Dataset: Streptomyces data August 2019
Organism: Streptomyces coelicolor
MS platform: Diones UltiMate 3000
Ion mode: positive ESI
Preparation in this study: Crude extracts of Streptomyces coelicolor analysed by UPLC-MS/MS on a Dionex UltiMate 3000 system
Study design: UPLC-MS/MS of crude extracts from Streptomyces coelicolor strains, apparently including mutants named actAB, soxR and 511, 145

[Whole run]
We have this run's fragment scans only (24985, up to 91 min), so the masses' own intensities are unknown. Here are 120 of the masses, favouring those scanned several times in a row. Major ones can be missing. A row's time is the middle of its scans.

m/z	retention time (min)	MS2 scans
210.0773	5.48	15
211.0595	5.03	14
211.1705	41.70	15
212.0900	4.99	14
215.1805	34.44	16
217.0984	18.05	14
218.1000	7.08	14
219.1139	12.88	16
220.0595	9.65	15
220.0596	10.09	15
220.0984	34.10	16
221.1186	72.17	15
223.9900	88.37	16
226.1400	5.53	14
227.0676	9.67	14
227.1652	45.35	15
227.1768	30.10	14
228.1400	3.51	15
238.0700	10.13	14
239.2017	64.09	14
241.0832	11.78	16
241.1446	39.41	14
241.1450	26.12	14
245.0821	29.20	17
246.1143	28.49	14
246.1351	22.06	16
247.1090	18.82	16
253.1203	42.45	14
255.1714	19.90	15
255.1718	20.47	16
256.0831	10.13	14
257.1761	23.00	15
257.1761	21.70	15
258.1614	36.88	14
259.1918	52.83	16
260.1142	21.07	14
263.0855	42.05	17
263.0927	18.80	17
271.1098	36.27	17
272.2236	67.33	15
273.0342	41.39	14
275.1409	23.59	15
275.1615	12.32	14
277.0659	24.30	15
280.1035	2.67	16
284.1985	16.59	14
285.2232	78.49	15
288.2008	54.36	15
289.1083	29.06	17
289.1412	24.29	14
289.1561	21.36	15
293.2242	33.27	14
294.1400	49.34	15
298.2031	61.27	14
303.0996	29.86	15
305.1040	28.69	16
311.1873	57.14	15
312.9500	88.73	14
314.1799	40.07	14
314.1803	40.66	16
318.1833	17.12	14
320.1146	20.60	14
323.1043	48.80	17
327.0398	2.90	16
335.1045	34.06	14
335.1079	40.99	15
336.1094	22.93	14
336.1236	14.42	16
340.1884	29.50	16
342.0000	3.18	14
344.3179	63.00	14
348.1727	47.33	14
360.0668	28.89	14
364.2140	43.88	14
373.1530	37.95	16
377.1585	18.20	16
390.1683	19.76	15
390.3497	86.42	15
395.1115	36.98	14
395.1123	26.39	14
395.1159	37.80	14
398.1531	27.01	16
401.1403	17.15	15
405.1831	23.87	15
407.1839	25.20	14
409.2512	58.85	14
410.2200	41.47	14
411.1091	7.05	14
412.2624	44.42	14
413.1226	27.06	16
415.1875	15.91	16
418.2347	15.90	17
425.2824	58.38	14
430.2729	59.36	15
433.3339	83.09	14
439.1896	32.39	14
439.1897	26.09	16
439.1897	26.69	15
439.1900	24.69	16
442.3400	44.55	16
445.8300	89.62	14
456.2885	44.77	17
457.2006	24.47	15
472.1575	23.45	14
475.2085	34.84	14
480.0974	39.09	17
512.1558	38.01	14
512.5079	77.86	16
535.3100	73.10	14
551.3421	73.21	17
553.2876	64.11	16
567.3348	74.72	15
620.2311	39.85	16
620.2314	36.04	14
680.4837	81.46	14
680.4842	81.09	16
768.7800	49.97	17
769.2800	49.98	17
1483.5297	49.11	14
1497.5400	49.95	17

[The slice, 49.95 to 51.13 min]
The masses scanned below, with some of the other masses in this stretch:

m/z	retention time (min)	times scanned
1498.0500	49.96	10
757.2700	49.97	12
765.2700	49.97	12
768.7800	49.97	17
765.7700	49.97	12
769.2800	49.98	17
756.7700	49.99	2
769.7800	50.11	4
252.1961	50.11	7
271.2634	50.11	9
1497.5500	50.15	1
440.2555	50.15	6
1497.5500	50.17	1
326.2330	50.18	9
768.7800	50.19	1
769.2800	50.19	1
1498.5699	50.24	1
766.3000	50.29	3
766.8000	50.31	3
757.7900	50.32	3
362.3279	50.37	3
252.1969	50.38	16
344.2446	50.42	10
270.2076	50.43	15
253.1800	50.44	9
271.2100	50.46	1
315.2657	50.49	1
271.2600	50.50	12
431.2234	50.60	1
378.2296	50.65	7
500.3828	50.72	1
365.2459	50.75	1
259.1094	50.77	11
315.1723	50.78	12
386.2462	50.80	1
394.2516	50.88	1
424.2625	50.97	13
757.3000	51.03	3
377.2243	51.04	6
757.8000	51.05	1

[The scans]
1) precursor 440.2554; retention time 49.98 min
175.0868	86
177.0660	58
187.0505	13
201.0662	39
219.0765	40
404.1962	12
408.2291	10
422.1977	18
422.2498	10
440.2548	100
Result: Tentative composition C25H34N3O4+.

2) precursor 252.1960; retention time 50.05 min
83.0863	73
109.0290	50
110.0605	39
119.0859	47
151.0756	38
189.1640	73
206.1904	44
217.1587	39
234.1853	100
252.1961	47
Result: Composition C15H26NO2+; not identified further.

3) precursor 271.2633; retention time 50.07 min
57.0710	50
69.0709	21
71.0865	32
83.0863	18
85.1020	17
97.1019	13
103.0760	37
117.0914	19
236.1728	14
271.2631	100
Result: Ion C17H35O2+, likely [M+H]+ of C17H34O2; structure open.
Chance of each structure for C17H34O2 [M+H]+: Methyl hexadecanoate, CCCCCCCCCCCCCCCC(=O)OC, p=38% | none of these, p=62%

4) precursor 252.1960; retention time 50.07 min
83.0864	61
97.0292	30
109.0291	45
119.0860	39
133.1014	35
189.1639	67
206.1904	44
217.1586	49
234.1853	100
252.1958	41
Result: Composition C15H26NO2+; not identified further.

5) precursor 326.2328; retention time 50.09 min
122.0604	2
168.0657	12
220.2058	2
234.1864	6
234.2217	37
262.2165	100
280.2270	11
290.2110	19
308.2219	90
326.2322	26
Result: Ion C18H32NO4+, likely [M+H]+ of C18H31NO4; structure open.

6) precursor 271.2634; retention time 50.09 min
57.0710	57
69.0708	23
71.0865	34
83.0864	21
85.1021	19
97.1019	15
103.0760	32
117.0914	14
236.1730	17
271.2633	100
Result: Ion C17H35O2+, likely [M+H]+ of C17H34O2; structure open. Class: Fatty Acyls.
Chance of each structure for C17H34O2 [M+H]+: Methyl hexadecanoate, CCCCCCCCCCCCCCCC(=O)OC, p=37% | none of these, p=63%

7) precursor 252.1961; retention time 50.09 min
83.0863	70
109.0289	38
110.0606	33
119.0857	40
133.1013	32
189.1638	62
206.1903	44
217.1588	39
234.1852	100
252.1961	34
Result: Composition C15H26NO2+; not identified further.

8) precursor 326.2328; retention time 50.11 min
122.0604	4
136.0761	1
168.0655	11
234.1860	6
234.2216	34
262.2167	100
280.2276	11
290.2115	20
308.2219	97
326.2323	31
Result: Ion C18H32NO4+, likely [M+H]+ of C18H31NO4; structure open.

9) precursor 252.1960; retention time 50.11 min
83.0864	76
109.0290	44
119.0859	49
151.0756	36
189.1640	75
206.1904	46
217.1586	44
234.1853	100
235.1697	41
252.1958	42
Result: Composition C15H26NO2+; not identified further.

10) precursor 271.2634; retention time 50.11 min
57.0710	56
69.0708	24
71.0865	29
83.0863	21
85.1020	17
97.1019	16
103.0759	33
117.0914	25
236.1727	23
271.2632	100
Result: Ion C17H35O2+, likely [M+H]+ of C17H34O2; structure open. Class: Fatty Acyls.
Chance of each structure for C17H34O2 [M+H]+: Methyl hexadecanoate, CCCCCCCCCCCCCCCC(=O)OC, p=37% | none of these, p=63%

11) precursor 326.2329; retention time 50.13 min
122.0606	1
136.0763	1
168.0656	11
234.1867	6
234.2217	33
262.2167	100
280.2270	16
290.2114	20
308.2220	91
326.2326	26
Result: Ion C18H32NO4+, likely [M+H]+ of C18H31NO4; structure open.

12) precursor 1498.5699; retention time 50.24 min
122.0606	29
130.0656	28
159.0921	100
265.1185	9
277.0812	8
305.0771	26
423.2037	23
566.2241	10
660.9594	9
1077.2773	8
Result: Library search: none. No confident formula. Fragments with one fitting formula: 159.0921 C10H11N2+, 130.0656 C9H8N+, 122.0606 C7H8NO+. Commonly read as 159.0921 (tryptophan immonium), 130.0656 (indole methylene), though other structures fit.

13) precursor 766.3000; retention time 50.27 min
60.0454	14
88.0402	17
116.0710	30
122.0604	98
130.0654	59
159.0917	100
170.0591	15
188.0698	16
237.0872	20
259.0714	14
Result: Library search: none. No confident formula. Fragments with one fitting formula: 159.0917 C10H11N2+, 130.0654 C9H8N+, 116.0710 C5H10NO2+, 88.0402 C3H6NO2+, 60.0454 C2H6NO+. Commonly read as 159.0917 (tryptophan immonium), 130.0654 (indole methylene), though other structures fit.

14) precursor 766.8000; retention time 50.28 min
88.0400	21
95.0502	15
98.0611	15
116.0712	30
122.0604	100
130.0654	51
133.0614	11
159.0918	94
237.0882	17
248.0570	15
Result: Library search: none. No confident formula. Fragments with one fitting formula: 159.0918 C10H11N2+, 130.0654 C9H8N+, 116.0712 C5H10NO2+, 98.0611 C5H8NO+, 88.0400 C3H6NO2+. Commonly read as 159.0918 (tryptophan immonium), 130.0654 (indole methylene), though other structures fit.

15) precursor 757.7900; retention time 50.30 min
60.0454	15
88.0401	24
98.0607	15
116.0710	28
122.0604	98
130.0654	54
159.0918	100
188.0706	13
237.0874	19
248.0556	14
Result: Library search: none. No confident formula. Fragments with one fitting formula: 159.0918 C10H11N2+, 130.0654 C9H8N+, 116.0710 C5H10NO2+, 98.0607 C5H8NO+, 88.0401 C3H6NO2+. Commonly read as 159.0918 (tryptophan immonium), 130.0654 (indole methylene), though other structures fit.

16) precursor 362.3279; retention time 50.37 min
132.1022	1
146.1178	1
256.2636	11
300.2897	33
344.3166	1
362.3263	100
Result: Ion C20H44NO4+, likely [M+H]+ of C20H43NO4; structure open. Class: Organonitrogen compounds.
Chance of each structure for C20H43NO4 [M+H]+: CCCCCCCCCCCCN(CCOCCO)CCOCCO, p=36% | none of these, p=64%

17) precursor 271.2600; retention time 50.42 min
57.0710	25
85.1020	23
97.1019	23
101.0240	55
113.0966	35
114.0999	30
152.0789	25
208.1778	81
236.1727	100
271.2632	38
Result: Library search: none. No confident formula. Fragments with one fitting formula: 57.0710 C4H9+.

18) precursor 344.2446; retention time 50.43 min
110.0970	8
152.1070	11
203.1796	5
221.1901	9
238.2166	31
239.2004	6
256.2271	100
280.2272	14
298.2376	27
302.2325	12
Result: Ion C18H34NO5+, likely [M+H]+ of C18H33NO5; structure open.
Chance of each structure for C18H33NO5 [M+H]+: CC(=O)NC(CCCCCCCCCCCCCC(=O)O)C(=O)O (in silico), p=14% | none of these, p=86%

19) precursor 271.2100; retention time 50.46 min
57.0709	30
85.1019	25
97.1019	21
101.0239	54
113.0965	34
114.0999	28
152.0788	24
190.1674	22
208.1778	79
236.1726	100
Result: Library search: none. No confident formula. Neutral losses: H2O + NH3 to 236.1726. Fragments with one fitting formula: 113.0965 C7H13O+, 97.1019 C7H13+, 85.1019 C6H13+, 57.0709 C4H9+.

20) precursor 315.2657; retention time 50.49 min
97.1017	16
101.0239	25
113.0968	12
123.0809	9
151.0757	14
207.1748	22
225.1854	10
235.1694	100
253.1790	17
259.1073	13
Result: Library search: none. Candidate ion formulas, none certain: C17H35N2O3+ 0.09. Fragments with one fitting formula: 123.0809 C8H11O+, 113.0968 C7H13O+, 101.0239 C4H5O3+, 97.1017 C7H13+.

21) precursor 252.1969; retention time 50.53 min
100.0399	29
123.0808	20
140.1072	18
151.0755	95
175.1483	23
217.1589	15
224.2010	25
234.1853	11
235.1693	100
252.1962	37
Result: Composition C15H26NO2+; not identified further.

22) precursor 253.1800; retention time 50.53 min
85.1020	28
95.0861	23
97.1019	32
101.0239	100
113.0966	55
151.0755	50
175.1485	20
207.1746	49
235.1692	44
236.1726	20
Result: Tentative composition C15H25O3+.

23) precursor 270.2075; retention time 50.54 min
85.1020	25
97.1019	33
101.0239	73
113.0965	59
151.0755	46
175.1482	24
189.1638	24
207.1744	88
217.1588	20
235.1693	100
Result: Composition C15H28NO3+; not identified further.

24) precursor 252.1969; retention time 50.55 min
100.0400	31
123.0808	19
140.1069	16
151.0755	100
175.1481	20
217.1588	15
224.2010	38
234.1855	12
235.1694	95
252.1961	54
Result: Composition C15H26NO2+; not identified further.

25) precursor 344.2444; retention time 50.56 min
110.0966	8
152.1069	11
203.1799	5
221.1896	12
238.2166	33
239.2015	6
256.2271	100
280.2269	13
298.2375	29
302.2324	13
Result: Ion C18H34NO5+, likely [M+H]+ of C18H33NO5; structure open. Class: Carboxylic acids and derivatives.
Chance of each structure for C18H33NO5 [M+H]+: CC(=O)NC(CCCCCCCCCCCCCC(=O)O)C(=O)O (in silico), p=14% | none of these, p=86%

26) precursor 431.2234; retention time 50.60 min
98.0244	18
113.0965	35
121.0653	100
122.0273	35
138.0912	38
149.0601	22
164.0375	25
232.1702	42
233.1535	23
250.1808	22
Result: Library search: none. Candidate ion formulas, none certain: C20H35N2O6S+ 0.25. Fragments with one fitting formula: 121.0653 C8H9O+, 98.0244 C4H4NO2+.

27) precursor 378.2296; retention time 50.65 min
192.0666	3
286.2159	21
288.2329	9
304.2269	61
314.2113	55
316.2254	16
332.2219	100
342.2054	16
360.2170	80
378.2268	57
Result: Ion C21H32NO5+, likely [M+H]+ of C21H31NO5; structure open.

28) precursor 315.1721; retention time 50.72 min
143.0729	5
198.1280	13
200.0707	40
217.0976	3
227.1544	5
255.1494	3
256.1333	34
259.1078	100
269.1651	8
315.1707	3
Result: Ion C18H23N2O3+, likely [M+H]+ of C18H22N2O3; structure open.
Chance of each structure for C18H22N2O3 [M+H]+: CC(=O)NC(Cc1c[nH]c2c(CC=C(C)C)cccc12)C(=O)O (in silico), p=6% | CC(=O)NC(Cc1c[nH]c2cc(CC=C(C)C)ccc12)C(=O)O, p=5% | none of these, p=89%

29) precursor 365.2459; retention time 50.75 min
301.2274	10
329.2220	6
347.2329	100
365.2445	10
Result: Ion C20H33N2O4+, likely [M+H]+ of C20H32N2O4; structure open.
Chance of each structure for C20H32N2O4 [M+H]+: O=C(O)C1CC(C2CC(C(=O)O)C3CCCCC3N2)NC2CCCCC21, p=7% | O=C(O)CCCCCCCCCCCCCC(=O)Nc1ncccc1O (in silico), p=4% | none of these, p=89%

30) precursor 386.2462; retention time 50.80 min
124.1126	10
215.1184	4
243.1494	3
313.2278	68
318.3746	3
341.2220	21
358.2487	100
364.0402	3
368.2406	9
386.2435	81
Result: Ion C22H32N3O3+, likely [M+H]+ of C22H31N3O3; structure open.

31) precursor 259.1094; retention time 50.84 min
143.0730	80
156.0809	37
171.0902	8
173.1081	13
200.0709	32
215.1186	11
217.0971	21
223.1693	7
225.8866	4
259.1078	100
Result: Composition C14H15N2O3+; not identified further.

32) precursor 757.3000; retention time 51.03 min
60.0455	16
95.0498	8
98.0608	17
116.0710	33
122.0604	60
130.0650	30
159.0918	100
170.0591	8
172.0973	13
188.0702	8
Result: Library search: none. No confident formula. Fragments with one fitting formula: 159.0918 C10H11N2+, 130.0650 C9H8N+, 116.0710 C5H10NO2+, 98.0608 C5H8NO+, 60.0455 C2H6NO+. Commonly read as 159.0918 (tryptophan immonium), 130.0650 (indole methylene), though other structures fit.

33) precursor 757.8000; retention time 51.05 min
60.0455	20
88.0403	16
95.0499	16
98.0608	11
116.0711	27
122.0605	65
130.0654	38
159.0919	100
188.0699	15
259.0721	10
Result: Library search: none. No confident formula. Fragments with one fitting formula: 159.0919 C10H11N2+, 130.0654 C9H8N+, 122.0605 C7H8NO+, 116.0711 C5H10NO2+, 60.0455 C2H6NO+. Commonly read as 159.0919 (tryptophan immonium), 130.0654 (indole methylene), though other structures fit.

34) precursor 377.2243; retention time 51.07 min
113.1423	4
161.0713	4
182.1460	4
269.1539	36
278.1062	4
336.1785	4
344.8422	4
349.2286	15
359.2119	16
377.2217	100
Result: Tentative composition C24H29N2O2+.

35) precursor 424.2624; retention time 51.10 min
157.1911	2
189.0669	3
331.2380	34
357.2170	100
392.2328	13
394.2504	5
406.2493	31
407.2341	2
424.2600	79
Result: Tentative composition C25H34N3O3+.

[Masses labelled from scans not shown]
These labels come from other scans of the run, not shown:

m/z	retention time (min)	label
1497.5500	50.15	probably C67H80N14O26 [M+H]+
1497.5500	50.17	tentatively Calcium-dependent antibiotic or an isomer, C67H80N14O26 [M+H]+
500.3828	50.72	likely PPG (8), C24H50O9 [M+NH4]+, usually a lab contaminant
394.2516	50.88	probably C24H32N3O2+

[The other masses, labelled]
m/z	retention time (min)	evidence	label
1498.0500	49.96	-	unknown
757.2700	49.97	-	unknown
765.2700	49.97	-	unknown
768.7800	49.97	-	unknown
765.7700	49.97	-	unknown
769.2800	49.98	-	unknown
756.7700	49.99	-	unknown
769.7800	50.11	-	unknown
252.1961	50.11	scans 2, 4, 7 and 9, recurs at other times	C15H26NO2+ (perhaps background, or a peak's tail)
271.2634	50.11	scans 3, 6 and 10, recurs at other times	probably C17H34O2 [M+H]+ (perhaps background, or a peak's tail)
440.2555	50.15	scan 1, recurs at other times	tentatively C25H34N3O4+ (perhaps background, or a peak's tail)
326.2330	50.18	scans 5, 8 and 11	probably C18H31NO4 [M+H]+
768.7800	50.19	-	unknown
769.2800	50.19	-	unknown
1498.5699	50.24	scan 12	unknown
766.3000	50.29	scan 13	unknown
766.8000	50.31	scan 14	unknown
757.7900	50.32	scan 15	unknown
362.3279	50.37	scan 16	probably C20H43NO4 [M+H]+
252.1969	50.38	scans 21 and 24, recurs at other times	C15H26NO2+ (perhaps background, or a peak's tail)
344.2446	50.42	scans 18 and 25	probably C18H33NO5 [M+H]+
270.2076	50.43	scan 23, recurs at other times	C15H28NO3+ (perhaps background, or a peak's tail)
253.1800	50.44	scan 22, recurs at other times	tentatively C15H25O3+ (perhaps background, or a peak's tail)
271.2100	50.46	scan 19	unknown
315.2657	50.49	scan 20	unknown
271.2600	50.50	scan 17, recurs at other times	unknown (perhaps background, or a peak's tail)
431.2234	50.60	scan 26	unknown
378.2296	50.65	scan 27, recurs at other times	probably C21H31NO5 [M+H]+ (perhaps background, or a peak's tail)
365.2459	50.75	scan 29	probably C20H32N2O4 [M+H]+
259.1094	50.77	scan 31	C14H15N2O3+
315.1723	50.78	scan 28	probably C18H22N2O3 [M+H]+
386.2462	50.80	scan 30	probably C22H31N3O3 [M+H]+
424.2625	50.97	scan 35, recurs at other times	tentatively C25H34N3O3+ (perhaps background, or a peak's tail)
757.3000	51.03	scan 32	unknown
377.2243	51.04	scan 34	tentatively C24H29N2O2+
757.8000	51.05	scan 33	unknown